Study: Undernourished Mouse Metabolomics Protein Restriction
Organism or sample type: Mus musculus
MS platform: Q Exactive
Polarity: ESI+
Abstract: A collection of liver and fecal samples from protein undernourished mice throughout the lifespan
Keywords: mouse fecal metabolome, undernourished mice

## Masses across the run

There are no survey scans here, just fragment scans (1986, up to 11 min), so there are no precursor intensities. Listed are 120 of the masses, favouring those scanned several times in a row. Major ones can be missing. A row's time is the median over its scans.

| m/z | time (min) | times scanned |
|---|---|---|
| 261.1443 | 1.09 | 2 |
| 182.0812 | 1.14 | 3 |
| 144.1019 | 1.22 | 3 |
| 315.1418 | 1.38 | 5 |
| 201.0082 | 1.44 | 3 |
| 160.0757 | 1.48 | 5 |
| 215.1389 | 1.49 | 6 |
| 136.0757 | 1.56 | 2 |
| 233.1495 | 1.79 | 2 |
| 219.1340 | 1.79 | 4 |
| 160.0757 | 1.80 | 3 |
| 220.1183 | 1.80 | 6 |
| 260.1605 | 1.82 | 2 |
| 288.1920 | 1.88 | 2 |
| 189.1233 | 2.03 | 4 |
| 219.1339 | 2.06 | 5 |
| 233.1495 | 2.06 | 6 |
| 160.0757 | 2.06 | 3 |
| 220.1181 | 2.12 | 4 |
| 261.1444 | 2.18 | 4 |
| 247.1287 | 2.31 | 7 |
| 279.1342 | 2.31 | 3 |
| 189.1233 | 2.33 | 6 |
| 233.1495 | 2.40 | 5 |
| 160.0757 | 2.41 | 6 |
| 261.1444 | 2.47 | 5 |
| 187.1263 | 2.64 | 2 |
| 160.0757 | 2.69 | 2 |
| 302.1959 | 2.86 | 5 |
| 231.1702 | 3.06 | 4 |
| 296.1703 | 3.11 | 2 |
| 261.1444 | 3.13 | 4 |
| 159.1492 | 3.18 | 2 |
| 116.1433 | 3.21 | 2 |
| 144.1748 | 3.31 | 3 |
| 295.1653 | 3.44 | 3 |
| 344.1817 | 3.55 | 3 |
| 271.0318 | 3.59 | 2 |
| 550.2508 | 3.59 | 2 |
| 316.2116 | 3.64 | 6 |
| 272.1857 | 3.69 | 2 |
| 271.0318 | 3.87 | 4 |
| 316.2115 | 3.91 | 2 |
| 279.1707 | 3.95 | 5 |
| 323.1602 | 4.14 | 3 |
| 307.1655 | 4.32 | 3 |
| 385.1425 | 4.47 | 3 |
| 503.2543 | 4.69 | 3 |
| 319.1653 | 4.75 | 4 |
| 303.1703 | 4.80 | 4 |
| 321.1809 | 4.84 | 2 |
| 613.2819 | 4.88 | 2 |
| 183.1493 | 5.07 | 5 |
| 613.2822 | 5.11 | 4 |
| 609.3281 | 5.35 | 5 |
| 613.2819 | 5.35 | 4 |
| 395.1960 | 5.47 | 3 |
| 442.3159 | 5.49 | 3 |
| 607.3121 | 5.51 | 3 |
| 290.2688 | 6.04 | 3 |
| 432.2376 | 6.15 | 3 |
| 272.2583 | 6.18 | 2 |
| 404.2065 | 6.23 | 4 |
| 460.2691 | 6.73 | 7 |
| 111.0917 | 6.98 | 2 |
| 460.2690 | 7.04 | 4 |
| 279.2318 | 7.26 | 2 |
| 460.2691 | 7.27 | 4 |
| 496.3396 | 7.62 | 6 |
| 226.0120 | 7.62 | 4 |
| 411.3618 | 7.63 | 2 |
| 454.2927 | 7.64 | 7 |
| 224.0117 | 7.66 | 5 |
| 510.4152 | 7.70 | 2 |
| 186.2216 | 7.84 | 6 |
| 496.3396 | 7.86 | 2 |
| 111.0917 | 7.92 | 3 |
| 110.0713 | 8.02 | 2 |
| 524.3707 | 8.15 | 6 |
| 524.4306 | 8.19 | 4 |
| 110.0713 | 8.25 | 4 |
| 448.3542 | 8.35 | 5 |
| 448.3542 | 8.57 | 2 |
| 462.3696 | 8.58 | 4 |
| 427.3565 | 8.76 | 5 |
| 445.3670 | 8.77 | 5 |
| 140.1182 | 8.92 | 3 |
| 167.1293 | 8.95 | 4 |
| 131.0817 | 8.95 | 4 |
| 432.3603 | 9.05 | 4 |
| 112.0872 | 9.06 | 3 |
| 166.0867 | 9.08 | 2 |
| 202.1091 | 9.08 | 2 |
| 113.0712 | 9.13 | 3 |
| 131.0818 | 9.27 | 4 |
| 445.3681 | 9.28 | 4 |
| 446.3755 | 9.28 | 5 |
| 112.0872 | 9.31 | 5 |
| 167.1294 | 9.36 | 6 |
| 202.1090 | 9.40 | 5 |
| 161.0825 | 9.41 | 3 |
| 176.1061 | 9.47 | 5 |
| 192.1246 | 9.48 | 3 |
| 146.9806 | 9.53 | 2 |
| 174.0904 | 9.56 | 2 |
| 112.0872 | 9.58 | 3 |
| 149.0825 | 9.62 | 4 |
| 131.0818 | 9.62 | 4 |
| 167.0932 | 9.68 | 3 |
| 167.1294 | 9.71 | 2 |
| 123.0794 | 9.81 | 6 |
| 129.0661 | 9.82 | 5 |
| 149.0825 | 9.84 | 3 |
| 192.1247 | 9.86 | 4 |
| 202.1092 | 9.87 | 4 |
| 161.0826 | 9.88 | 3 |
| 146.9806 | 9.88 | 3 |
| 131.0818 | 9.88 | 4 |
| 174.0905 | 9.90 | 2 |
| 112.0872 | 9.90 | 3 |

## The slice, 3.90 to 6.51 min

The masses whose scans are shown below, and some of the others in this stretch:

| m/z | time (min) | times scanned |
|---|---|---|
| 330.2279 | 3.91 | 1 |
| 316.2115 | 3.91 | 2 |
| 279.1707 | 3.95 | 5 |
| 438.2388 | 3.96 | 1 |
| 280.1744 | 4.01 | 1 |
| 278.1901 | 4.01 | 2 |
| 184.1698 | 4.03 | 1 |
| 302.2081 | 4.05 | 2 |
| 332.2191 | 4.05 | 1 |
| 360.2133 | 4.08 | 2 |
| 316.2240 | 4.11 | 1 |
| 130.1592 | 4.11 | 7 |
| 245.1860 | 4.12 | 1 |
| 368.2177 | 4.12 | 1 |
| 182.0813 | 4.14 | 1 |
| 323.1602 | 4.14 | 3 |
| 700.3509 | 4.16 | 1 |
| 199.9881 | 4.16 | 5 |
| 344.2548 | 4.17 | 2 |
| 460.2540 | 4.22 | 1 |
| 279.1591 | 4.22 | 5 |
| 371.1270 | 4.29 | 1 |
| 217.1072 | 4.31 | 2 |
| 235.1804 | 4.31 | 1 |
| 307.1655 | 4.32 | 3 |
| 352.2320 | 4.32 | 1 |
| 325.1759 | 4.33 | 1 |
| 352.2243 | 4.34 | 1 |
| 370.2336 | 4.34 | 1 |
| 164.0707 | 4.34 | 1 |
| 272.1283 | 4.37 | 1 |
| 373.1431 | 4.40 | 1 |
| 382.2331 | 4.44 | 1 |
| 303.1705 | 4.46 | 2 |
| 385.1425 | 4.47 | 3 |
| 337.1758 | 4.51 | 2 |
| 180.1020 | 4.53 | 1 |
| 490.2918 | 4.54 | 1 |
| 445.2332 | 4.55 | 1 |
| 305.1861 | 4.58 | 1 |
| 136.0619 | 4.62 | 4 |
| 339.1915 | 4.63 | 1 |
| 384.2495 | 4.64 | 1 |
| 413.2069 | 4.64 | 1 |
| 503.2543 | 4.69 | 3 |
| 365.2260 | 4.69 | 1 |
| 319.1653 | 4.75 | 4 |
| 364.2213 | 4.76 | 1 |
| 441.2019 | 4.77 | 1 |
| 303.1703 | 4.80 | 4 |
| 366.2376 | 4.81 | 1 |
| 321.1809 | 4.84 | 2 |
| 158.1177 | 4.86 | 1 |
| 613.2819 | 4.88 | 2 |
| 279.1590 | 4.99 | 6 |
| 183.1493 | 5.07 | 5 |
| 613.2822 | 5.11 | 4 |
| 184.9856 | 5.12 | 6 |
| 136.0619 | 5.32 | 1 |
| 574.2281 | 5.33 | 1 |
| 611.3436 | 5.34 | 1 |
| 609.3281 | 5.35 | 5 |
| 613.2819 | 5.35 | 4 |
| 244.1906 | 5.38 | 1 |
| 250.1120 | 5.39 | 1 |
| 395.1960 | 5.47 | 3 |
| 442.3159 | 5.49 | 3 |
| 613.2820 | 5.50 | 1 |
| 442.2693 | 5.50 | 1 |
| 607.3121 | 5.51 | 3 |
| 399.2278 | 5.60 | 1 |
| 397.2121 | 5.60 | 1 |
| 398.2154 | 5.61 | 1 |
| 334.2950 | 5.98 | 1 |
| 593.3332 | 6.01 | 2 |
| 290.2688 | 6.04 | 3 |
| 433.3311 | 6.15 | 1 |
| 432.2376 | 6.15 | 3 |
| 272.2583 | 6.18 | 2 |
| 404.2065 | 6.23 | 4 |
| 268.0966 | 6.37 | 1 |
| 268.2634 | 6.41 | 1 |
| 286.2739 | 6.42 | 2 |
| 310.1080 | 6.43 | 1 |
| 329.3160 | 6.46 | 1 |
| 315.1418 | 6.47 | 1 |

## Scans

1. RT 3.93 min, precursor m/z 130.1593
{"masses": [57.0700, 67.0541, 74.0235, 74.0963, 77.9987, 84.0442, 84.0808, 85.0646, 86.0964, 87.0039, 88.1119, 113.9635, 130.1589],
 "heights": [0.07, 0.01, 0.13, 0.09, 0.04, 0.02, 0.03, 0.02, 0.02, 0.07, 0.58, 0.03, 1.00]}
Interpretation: The ion is C8H20N+. (p = 1.00). Class: Organonitrogen compounds.
Assigned peaks: 57.0700: C4H9+ (C4H11N lost) | 74.0963: C4H12N+ (C4H8 lost) | 88.1119: C5H14N+ (C3H6 lost) | 130.1589: C8H20N+ precursor

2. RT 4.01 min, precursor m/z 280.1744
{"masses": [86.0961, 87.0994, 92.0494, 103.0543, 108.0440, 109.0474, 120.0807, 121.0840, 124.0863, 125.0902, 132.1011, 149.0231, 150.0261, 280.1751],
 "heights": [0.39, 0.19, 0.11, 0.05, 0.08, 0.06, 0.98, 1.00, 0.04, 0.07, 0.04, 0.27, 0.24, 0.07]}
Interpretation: Tentative composition C15H23N2O3+. The selected precursor is its M+1 isotope peak. (p = 0.80)

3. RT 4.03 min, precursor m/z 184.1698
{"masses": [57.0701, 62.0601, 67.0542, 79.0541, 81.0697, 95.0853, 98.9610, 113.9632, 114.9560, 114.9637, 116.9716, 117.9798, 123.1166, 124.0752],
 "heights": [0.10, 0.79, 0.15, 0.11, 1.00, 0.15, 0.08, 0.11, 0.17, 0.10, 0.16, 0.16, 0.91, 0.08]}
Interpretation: The ion is C11H22NO+. (p = 0.99).
Assigned peaks: 57.0701: C4H9+ | 62.0601: C2H8NO+ | 67.0542: C5H7+ | 79.0541: C6H7+ | 81.0697: C6H9+ | 95.0853: C7H11+ (C4H11NO lost) | 123.1166: C9H15+ (C2H7NO lost)

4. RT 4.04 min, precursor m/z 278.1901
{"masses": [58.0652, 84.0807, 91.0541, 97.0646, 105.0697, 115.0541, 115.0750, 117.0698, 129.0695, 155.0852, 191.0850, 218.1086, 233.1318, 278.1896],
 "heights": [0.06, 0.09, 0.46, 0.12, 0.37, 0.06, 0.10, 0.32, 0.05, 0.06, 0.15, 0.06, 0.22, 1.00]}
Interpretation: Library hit: Amitriptyline; C20H23N; [M+H]+; CN(C)CCC=C1c2ccccc2CCc2ccccc21.
Assigned peaks: 58.0652: C3H8N+ dimethyliminium | 84.0807: C5H10N+ | 91.0541: C7H7+ benzyl/tropylium | 105.0697: C8H9+ | 115.0541: C9H7+ | 117.0698: C9H9+ | 129.0695: C10H9+ | 155.0852: C12H11+ | 191.0850: C15H11+ (C5H13N lost) | 218.1086: C17H14+• | 233.1318: C18H17+ (C2H7N lost) | 278.1896: C20H24N+ precursor

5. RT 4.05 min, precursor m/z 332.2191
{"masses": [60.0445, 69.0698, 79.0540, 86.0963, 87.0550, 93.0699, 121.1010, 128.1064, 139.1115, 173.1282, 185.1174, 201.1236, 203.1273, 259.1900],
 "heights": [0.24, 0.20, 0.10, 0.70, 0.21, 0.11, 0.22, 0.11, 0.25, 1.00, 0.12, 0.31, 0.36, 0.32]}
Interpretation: C15H30N3O5+; most likely C15H29N3O5 as [M+H]+. No structure assigned. (p = 0.94).
Assigned peaks: 60.0445: C2H6NO+ | 69.0698: C5H9+ | 79.0540: C6H7+ | 86.0963: C5H12N+ | 87.0550: C3H7N2O+ | 93.0699: C7H9+ | 121.1010: C9H13+ | 128.1064: C7H14NO+ | 139.1115: C9H15O+ | 173.1282: C8H17N2O2+ | 185.1174: C10H17O3+ | 201.1236: C9H17N2O3+ | 203.1273: C10H19O4+ | 259.1900: C14H27O4+ (CH3N3O lost)

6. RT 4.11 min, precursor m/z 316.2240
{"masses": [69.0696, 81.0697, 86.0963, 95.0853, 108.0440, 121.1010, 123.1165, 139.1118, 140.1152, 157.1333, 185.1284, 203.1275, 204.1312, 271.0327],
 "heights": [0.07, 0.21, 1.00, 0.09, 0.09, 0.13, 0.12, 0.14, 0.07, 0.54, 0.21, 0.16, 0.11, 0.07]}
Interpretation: C15H30N3O4+; most likely C15H29N3O4 as [M+H]+. No structure assigned. (p = 0.80).
Assigned peaks: 69.0696: C5H9+ | 81.0697: C6H9+ | 86.0963: C5H12N+ | 95.0853: C7H11+ | 108.0440: C6H6NO+ | 121.1010: C9H13+ | 123.1165: C9H15+ | 139.1118: C9H15O+ | 157.1333: C8H17N2O+ | 185.1284: C9H17N2O2+ | 203.1275: C10H19O4+

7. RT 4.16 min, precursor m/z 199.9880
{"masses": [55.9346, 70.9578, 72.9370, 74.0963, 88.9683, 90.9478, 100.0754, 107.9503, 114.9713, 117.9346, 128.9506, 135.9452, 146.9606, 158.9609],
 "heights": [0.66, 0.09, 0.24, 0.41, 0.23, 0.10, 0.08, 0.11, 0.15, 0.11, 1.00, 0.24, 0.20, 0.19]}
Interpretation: Reads as inorganic or metal-containing ion. (p = 0.80)

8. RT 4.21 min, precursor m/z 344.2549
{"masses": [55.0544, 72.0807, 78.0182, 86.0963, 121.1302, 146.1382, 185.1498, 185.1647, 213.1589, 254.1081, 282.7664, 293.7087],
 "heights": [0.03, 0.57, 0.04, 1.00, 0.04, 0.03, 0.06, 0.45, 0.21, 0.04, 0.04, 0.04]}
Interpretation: C17H34N3O4+; most likely C17H33N3O4 as [M+H]+. No structure assigned. (p = 0.97).
Assigned peaks: 72.0807: C4H10N+ | 86.0963: C5H12N+ | 185.1647: C10H21N2O+ | 213.1589: C11H21N2O2+
Structure candidates for C17H33N3O4 [M+H]+, most likely first: Val-Ile-Ile, CCC(C)C(NC(=O)C(NC(=O)C(N)C(C)C)C(C)CC)C(=O)O: 6% | Val-Ile-Leu, CCC(C)C(NC(=O)C(N)C(C)C)C(=O)NC(CC(C)C)C(=O)O: 4% | Val-Leu-Ile, CCC(C)C(NC(=O)C(CC(C)C)NC(=O)C(N)C(C)C)C(=O)O: 3% | not listed: 87%

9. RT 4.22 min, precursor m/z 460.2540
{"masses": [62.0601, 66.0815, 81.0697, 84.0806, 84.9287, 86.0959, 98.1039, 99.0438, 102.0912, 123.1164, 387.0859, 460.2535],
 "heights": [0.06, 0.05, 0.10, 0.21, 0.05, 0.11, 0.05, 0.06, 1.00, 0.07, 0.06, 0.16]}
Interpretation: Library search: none. Tentative formulas, best first: C22H38NO9+ 0.83. Under C22H38NO9+: assigned product ions: 123.1164 C9H15+, 99.0438 C5H7O2+, 81.0697 C6H9+.

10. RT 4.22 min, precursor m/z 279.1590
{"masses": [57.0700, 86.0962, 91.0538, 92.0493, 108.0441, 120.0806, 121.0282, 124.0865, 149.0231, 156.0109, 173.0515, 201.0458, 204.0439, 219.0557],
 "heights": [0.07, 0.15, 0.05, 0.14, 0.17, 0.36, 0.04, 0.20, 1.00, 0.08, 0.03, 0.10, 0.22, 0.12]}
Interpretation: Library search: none. Formula: undetermined. Fragments with one fitting formula: 124.0865 C6H10N3+, 120.0806 C8H10N+, 92.0493 C6H6N+, 91.0538 C7H7+, 86.0962 C5H12N+, 57.0700 C4H9+. Often a marker: 120.0806 (phenylalanine immonium), 86.0962 (leucine or isoleucine immonium); isomers are possible.

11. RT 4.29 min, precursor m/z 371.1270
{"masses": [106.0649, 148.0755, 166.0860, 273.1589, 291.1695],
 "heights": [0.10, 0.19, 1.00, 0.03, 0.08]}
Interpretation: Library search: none. Tentative formulas, best first: C16H23N2O6S+ 0.80. Top candidate: [M+H]+ of C16H22N2O6S. Under C16H23N2O6S+: fragment formulas: 291.1695 C16H23N2O3+, 166.0860 C9H12NO2+, 148.0755 C9H10NO+, 106.0649 C7H8N+.

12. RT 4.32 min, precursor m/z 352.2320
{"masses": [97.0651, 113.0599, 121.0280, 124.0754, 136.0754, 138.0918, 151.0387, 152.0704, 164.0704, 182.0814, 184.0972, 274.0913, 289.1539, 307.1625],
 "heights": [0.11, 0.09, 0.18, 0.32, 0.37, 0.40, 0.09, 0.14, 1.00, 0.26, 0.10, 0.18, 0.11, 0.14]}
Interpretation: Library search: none. Formula: undetermined. Fragments with one fitting formula: 152.0704 C8H10NO2+, 136.0754 C8H10NO+, 124.0754 C7H10NO+, 113.0599 C6H9O2+, 97.0651 C6H9O+. Often a marker: 136.0754 (tyrosine immonium); isomers are possible.

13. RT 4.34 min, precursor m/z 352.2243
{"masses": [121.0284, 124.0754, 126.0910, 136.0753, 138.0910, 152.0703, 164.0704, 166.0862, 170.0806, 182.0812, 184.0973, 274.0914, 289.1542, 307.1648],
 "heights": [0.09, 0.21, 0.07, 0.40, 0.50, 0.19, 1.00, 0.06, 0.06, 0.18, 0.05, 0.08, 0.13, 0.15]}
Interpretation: Tentative composition C18H30N3O4+. (p = 0.53).
Assigned peaks: 121.0284: C7H5O2+ | 124.0754: C7H10NO+ | 126.0910: C7H12NO+ | 136.0753: C8H10NO+ | 138.0910: C8H12NO+ | 152.0703: C8H10NO2+ | 164.0704: C9H10NO2+ | 166.0862: C9H12NO2+ | 170.0806: C8H12NO3+ | 182.0812: C9H12NO3+ | 184.0973: C9H14NO3+ | 289.1542: C16H21N2O3+ | 307.1648: C16H23N2O4+ (C2H7N lost)

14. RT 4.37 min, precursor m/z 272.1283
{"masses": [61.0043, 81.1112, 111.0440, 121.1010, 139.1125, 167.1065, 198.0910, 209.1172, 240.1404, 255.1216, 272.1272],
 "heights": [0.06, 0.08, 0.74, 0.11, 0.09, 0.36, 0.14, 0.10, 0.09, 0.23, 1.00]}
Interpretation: Tentative composition C16H18NO3+. (p = 0.64).
Assigned peaks: 111.0440: C6H7O2+ | 121.1010: C9H13+ | 167.1065: C10H15O2+ | 198.0910: C13H12NO+ (C3H6O2 lost) | 272.1272: C16H18NO3+ precursor

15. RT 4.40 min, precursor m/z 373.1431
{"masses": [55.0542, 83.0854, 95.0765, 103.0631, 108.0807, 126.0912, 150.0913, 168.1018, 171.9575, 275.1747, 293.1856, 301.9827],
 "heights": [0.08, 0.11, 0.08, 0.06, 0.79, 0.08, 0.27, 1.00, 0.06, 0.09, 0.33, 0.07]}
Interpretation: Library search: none. Tentative formulas, best first: C16H25N2O6S+ 0.14. Mass differences fit SO3 to 293.1856. Fragments with one fitting formula: 168.1018 C9H14NO2+, 150.0913 C9H12NO+, 126.0912 C7H12NO+, 108.0807 C7H10N+, 83.0854 C6H11+, 55.0542 C4H7+.

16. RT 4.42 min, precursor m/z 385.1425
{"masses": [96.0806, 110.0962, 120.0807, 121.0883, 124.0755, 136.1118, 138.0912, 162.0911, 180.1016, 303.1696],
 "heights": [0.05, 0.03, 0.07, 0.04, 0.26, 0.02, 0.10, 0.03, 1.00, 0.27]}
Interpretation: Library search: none. Tentative formulas, best first: C17H25N2O6S+ 0.77. Top candidate: [M+H]+ of C17H24N2O6S. Under C17H25N2O6S+: fragments: 303.1696 C17H23N2O3+, 180.1016 C10H14NO2+, 138.0912 C8H12NO+, 124.0755 C7H10NO+, 120.0807 C8H10N+, 96.0806 C6H10N+.

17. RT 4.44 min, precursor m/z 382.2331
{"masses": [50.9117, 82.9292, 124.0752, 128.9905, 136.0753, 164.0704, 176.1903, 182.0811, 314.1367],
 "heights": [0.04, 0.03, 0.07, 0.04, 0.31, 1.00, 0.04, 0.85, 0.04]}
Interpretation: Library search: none. Tentative formulas, best first: C19H32N3O5+ 0.81. Top candidate: [M+H]+ of C19H31N3O5. Under C19H32N3O5+: fragments: 182.0811 C9H12NO3+, 164.0704 C9H10NO2+, 136.0753 C8H10NO+, 124.0752 C7H10NO+.

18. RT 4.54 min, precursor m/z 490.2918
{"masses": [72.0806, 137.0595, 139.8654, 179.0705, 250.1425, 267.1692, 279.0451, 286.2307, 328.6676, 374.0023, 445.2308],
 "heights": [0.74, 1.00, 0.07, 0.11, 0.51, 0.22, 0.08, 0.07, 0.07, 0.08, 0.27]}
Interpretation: Tentative composition C26H40N3O6+. (p = 0.55).
Assigned peaks: 72.0806: C4H10N+ | 137.0595: C8H9O2+ | 179.0705: C10H11O3+ | 250.1425: C14H20NO3+ | 267.1692: C14H23N2O3+

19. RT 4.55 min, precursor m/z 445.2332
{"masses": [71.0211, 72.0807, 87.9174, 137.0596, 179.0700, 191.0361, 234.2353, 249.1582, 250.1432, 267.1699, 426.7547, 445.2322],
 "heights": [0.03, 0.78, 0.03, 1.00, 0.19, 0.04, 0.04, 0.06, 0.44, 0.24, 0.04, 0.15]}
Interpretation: [M+H]+ of C24H32N2O6; best candidate, uncertain: JBIR-94, COc1cc(CCC(=O)NCCCCNC(=O)CCc2ccc(O)c(OC)c2)ccc1O. (p = 0.68). Class: Phenols.
Assigned peaks: 72.0807: C4H10N+ | 137.0596: C8H9O2+ | 179.0700: C10H11O3+ | 250.1432: C14H20NO3+ | 267.1699: C14H23N2O3+ | 445.2322: C24H33N2O6+ precursor
Structure candidates for C24H32N2O6 [M+H]+, most likely first: JBIR-94, COc1cc(CCC(=O)NCCCCNC(=O)CCc2ccc(O)c(OC)c2)ccc1O: 68% | not listed: 32%

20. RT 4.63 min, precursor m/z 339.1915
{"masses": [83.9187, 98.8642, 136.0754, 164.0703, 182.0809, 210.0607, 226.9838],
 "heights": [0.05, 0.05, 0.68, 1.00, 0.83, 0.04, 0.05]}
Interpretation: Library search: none. Tentative formulas, best first: C17H27N2O5+ 0.77. Top candidate: [M+H]+ of C17H26N2O5. Under C17H27N2O5+: peaks explained: 182.0809 C9H12NO3+, 164.0703 C9H10NO2+, 136.0754 C8H10NO+.

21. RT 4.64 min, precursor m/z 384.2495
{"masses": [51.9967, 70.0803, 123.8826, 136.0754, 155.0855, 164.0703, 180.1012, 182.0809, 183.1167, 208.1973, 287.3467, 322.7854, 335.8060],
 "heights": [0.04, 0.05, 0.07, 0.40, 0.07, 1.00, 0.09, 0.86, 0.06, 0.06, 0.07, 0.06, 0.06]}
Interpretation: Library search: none. Tentative formulas, best first: C19H34N3O5+ 0.79. Top candidate: [M+H]+ of C19H33N3O5. Under C19H34N3O5+: fragment formulas: 183.1167 C14H15+, 182.0809 C9H12NO3+, 180.1012 C10H14NO2+, 164.0703 C9H10NO2+, 155.0855 C12H11+, 136.0754 C8H10NO+.

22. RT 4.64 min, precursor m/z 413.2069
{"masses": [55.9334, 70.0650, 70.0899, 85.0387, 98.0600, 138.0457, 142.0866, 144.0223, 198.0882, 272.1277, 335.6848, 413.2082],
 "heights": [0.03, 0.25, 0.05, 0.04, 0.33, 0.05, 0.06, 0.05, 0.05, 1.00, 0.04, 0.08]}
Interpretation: Tentative composition C23H29N2O5+. (p = 0.75).
Assigned peaks: 70.0650: C4H8N+ | 85.0387: C3H5N2O+ | 98.0600: C5H8NO+ | 142.0866: C7H12NO2+ | 272.1277: C16H18NO3+ | 413.2082: C23H29N2O5+ precursor

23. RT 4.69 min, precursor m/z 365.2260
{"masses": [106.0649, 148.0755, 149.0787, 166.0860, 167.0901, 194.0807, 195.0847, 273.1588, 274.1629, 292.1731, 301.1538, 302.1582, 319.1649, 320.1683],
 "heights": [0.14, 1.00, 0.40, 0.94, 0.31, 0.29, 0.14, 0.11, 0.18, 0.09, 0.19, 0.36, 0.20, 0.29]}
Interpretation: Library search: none. Formula: undetermined. Mass differences fit C2H7N to 320.1683, C3H9NO2 to 274.1629. Fragments with one fitting formula: 106.0649 C7H8N+.

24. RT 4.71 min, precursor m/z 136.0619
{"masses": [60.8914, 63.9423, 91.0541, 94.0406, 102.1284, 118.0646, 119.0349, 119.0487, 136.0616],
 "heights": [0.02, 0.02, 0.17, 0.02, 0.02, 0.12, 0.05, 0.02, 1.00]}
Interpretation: The ion is C5H6N5+.

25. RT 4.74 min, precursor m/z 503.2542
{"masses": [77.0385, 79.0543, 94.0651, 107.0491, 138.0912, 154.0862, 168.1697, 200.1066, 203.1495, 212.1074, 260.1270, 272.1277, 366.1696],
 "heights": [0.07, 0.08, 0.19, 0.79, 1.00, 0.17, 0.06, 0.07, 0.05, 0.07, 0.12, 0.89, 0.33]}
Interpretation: Tentative composition C30H35N2O5+. (p = 0.64).
Assigned peaks: 77.0385: C6H5+ | 79.0543: C6H7+ | 94.0651: C6H8N+ | 107.0491: C7H7O+ | 138.0912: C8H12NO+ | 154.0862: C8H12NO2+ | 200.1066: C13H14NO+ | 212.1074: C14H14NO+ | 260.1270: C15H18NO3+ | 272.1277: C16H18NO3+ | 366.1696: C22H24NO4+

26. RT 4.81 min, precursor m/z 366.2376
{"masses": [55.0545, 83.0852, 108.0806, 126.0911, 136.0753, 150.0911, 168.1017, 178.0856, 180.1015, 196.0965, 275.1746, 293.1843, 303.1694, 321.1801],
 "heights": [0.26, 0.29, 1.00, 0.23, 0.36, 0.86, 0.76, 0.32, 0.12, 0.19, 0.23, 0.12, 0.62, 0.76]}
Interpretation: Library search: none. Tentative formulas, best first: C19H32N3O4+ 0.21. Mass differences fit C2H7N to 321.1801, C3H9NO2 to 275.1746. Fragments with one fitting formula: 150.0911 C9H12NO+, 136.0753 C8H10NO+, 126.0911 C7H12NO+, 108.0806 C7H10N+, 83.0852 C6H11+, 55.0545 C4H7+. Often a marker: 136.0753 (tyrosine immonium); isomers are possible.

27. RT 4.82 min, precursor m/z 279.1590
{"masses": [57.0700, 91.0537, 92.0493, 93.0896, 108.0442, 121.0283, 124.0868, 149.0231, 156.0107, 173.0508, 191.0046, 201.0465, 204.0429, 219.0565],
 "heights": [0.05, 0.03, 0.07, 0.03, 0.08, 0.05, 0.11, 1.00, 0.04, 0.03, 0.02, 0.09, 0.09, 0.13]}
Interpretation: Likely Dibutyl phthalate, CCCCOC(=O)c1ccccc1C(=O)OCCCC or a close isomer (C16H22O4, [M+H]+). (p = 0.75).
Assigned peaks: 57.0700: C4H9+ | 121.0283: C7H5O2+ | 149.0231: C8H5O3+

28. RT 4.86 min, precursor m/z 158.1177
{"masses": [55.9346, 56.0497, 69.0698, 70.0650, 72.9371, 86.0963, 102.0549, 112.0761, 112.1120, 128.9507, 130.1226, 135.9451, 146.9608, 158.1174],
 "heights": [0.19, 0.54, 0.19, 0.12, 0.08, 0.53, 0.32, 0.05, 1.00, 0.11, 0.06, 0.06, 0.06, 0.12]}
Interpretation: C8H16NO2+; most likely C8H15NO2 as [M+H]+. No structure assigned. (p = 0.85).
Assigned peaks: 56.0497: C3H6N+ | 69.0698: C5H9+ (C3H7NO2 lost) | 70.0650: C4H8N+ (C4H8O2 lost) | 86.0963: C5H12N+ (C3H4O2 lost) | 102.0549: C4H8NO2+ (C4H8 lost) | 112.0761: C6H10NO+ (C2H6O lost) | 112.1120: C7H14N+ (CH2O2 lost) | 130.1226: C7H16NO+ (CO lost) | 158.1174: C8H16NO2+ precursor
Structure candidates for C8H15NO2 [M+H]+, most likely first: 2-(ethenylamino)-4-methylpentanoic acid, C=CNC(CC(C)C)C(=O)O: 13% | 2-methyl-4-(2-methylpropyl)-1,3-oxazolidin-5-one, CC(C)CC1NC(C)OC1=O: 4% | not listed: 83%

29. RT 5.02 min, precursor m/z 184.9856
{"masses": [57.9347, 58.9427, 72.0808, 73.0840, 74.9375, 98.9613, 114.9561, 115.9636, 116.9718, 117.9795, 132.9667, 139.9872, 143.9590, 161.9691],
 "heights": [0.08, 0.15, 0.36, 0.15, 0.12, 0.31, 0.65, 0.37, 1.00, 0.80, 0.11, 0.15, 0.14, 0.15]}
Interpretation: Reads as inorganic or metal-containing ion. (p = 0.80)

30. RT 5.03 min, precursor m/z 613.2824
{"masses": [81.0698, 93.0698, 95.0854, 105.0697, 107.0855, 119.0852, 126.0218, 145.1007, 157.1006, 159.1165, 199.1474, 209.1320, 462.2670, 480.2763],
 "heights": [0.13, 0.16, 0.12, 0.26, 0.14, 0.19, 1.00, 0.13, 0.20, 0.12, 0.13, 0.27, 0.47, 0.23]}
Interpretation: Tentatively 3-Sulfocholyltaurine, CC(CCC(=O)NCCS(=O)(=O)O)C1CCC2C3C(O)CC4CC(OS(=O)(=O)O)CCC4(C)C3CC(O)C12C or a related isomer (C26H45NO10S2, [M+NH4]+). (p = 0.52).
Assigned peaks: 81.0698: C6H9+ | 93.0698: C7H9+ | 95.0854: C7H11+ | 105.0697: C8H9+ | 107.0855: C8H11+ | 119.0852: C9H11+ | 126.0218: C2H8NO3S+ | 145.1007: C11H13+ | 157.1006: C12H13+ | 159.1165: C12H15+ | 199.1474: C15H19+
Structure candidates for C26H45NO10S2 [M+NH4]+, most likely first: 3-Sulfocholyltaurine, CC(CCC(=O)NCCS(=O)(=O)O)C1CCC2C3C(O)CC4CC(OS(=O)(=O)O)CCC4(C)C3CC(O)C12C: 26% | CC(CCC(=O)NCCS(=O)(=O)O)C1CCC2C3C(OS(=O)(=O)O)CC4CC(O)CCC4(C)C3CC(O)C12C: 16% | not listed: 58%

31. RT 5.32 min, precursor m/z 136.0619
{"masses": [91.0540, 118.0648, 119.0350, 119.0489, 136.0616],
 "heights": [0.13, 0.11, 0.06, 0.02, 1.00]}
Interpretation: The ion is C5H6N5+.

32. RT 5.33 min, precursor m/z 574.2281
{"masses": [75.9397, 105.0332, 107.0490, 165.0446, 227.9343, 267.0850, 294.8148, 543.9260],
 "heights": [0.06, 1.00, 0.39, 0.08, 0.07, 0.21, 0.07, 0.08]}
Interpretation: C29H36NO11+; most likely C29H32O11 as [M+NH4]+. No structure assigned. (p = 0.85).
Assigned peaks: 105.0332: C7H5O+ | 107.0490: C7H7O+

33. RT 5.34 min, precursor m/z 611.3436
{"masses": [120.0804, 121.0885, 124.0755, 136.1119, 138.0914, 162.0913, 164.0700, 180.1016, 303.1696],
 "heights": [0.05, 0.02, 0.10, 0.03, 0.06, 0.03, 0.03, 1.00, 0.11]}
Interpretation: Tentative composition C33H47N4O7+. (p = 0.88). Class: Tetrapyrroles and derivatives.
Assigned peaks: 120.0804: C8H10N+ | 124.0755: C7H10NO+ | 138.0914: C8H12NO+ | 180.1016: C10H14NO2+ | 303.1696: C17H23N2O3+

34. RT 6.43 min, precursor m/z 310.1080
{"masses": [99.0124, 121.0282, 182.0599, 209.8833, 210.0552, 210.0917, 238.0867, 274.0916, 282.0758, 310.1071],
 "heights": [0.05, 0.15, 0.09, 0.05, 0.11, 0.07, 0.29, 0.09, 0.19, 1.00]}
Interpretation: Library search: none. Tentative formulas, best first: C18H16NO4+ 0.55. Under C18H16NO4+: assigned product ions: 282.0758 C16H12NO4+, 238.0867 C15H12NO2+, 210.0917 C14H12NO+, 210.0552 C13H8NO2+, 182.0599 C12H8NO+, 121.0282 C7H5O2+. Mass differences fit C2H4 to 282.0758.

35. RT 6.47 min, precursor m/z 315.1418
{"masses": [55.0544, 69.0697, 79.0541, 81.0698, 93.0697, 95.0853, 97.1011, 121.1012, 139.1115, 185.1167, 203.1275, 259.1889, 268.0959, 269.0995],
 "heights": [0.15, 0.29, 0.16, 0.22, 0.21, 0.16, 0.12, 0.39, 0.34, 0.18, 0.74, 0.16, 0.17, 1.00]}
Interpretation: The ion is C18H20NO4+. The selected precursor is its M+1 isotope peak. (p = 0.95)

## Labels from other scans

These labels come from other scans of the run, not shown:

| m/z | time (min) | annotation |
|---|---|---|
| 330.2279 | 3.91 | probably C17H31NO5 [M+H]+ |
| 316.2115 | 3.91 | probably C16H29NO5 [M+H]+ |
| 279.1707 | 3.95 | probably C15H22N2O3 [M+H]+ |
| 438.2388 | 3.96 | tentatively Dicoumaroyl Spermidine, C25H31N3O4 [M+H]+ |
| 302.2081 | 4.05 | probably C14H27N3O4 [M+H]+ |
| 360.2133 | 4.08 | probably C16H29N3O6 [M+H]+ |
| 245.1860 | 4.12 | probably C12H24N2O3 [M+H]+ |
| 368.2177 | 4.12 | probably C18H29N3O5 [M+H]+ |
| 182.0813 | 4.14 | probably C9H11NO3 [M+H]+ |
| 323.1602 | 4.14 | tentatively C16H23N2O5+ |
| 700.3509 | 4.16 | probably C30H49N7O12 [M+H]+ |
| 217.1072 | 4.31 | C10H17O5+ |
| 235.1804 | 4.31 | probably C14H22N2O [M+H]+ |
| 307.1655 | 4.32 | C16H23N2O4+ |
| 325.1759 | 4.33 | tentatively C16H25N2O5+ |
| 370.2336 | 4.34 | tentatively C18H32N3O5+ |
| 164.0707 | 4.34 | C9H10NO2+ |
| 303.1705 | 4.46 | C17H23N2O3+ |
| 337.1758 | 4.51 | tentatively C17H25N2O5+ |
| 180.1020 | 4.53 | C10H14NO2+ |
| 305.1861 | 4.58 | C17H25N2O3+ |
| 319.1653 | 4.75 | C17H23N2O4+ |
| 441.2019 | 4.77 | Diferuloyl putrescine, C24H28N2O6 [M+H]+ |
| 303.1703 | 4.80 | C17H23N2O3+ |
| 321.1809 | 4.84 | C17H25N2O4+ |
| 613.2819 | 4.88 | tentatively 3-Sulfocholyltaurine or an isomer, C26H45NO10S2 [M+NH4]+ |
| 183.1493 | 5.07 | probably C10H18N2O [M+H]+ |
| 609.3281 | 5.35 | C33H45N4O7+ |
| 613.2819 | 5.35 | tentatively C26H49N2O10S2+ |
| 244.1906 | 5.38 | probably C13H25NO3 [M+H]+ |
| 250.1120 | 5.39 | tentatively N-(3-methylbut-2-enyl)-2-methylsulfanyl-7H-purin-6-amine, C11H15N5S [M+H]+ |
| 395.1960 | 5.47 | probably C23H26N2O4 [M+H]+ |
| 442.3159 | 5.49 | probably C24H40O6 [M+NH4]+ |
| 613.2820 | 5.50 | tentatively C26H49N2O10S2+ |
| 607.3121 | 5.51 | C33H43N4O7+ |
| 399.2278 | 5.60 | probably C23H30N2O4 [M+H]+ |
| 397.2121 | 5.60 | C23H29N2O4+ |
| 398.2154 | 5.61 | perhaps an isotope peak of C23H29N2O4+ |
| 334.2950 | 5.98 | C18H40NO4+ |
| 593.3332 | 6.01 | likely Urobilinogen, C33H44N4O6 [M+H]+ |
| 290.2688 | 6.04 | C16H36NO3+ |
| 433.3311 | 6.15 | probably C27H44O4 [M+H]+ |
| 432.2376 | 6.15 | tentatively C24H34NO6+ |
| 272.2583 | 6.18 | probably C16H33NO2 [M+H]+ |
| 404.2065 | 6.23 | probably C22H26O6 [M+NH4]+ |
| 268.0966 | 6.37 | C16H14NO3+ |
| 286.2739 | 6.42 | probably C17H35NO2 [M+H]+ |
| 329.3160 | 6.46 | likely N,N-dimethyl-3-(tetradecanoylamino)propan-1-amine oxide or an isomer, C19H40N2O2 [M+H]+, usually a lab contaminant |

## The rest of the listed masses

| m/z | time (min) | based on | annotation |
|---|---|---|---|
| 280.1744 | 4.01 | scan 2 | perhaps an isotope peak of C15H23N2O3+ |
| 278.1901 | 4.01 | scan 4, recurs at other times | putatively Amitriptyline, C20H23N [M+H]+ (perhaps background, or a peak's tail) |
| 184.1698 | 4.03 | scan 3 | C11H22NO+ |
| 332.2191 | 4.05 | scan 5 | probably C15H29N3O5 [M+H]+ |
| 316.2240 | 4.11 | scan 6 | probably C15H29N3O4 [M+H]+ |
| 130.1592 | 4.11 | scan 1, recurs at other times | C8H20N+ (perhaps background, or a peak's tail) |
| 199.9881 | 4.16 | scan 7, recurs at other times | probably an inorganic or metal-containing ion (perhaps background, or a peak's tail) |
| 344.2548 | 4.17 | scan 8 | probably C17H33N3O4 [M+H]+ |
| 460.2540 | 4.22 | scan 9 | no label |
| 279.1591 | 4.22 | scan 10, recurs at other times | no label (perhaps background, or a peak's tail) |
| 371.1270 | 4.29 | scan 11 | no label |
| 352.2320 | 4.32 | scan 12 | no label |
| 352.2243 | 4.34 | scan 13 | tentatively C18H30N3O4+ |
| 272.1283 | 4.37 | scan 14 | tentatively C16H18NO3+ |
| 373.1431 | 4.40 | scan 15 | no label |
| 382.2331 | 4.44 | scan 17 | no label |
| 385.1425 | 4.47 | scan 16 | no label |
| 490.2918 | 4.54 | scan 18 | tentatively C26H40N3O6+ |
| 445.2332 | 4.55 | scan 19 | tentatively JBIR-94, C24H32N2O6 [M+H]+ |
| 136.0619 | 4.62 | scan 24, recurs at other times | probably C5H6N5+ (perhaps background, or a peak's tail) |
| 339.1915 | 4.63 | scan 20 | no label |
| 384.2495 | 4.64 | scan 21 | no label |
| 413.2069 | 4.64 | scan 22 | tentatively C23H29N2O5+ |
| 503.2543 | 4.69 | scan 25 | tentatively C30H35N2O5+ |
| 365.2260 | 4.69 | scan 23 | no label |
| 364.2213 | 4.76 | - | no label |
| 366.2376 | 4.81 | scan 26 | no label |
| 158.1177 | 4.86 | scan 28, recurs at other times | probably C8H15NO2 [M+H]+ (perhaps background, or a peak's tail) |
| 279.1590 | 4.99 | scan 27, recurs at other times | likely Dibutyl phthalate or an isomer, C16H22O4 [M+H]+, usually a lab contaminant (perhaps background, or a peak's tail) |
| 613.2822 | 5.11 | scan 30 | tentatively 3-Sulfocholyltaurine or an isomer, C26H45NO10S2 [M+NH4]+ |
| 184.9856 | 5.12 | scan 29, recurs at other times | probably an inorganic or metal-containing ion (perhaps background, or a peak's tail) |
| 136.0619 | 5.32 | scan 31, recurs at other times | probably C5H6N5+ (perhaps background, or a peak's tail) |
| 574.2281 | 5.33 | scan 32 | probably C29H32O11 [M+NH4]+ |
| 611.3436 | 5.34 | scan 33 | tentatively C33H47N4O7+ |
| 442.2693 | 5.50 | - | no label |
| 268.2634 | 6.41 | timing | probably [M+H-H2O]+ of the molecule that gives 286.2739 (C17H35NO2) |
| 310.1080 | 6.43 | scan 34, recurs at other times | no label (perhaps background, or a peak's tail) |
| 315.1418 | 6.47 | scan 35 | perhaps an isotope peak of C18H20NO4+ |

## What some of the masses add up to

- At 6.42 min, 2 masses probably come from one molecule, C17H35NO2: 286.2739 [M+H]+ and 268.2634 [M+H-H2O]+.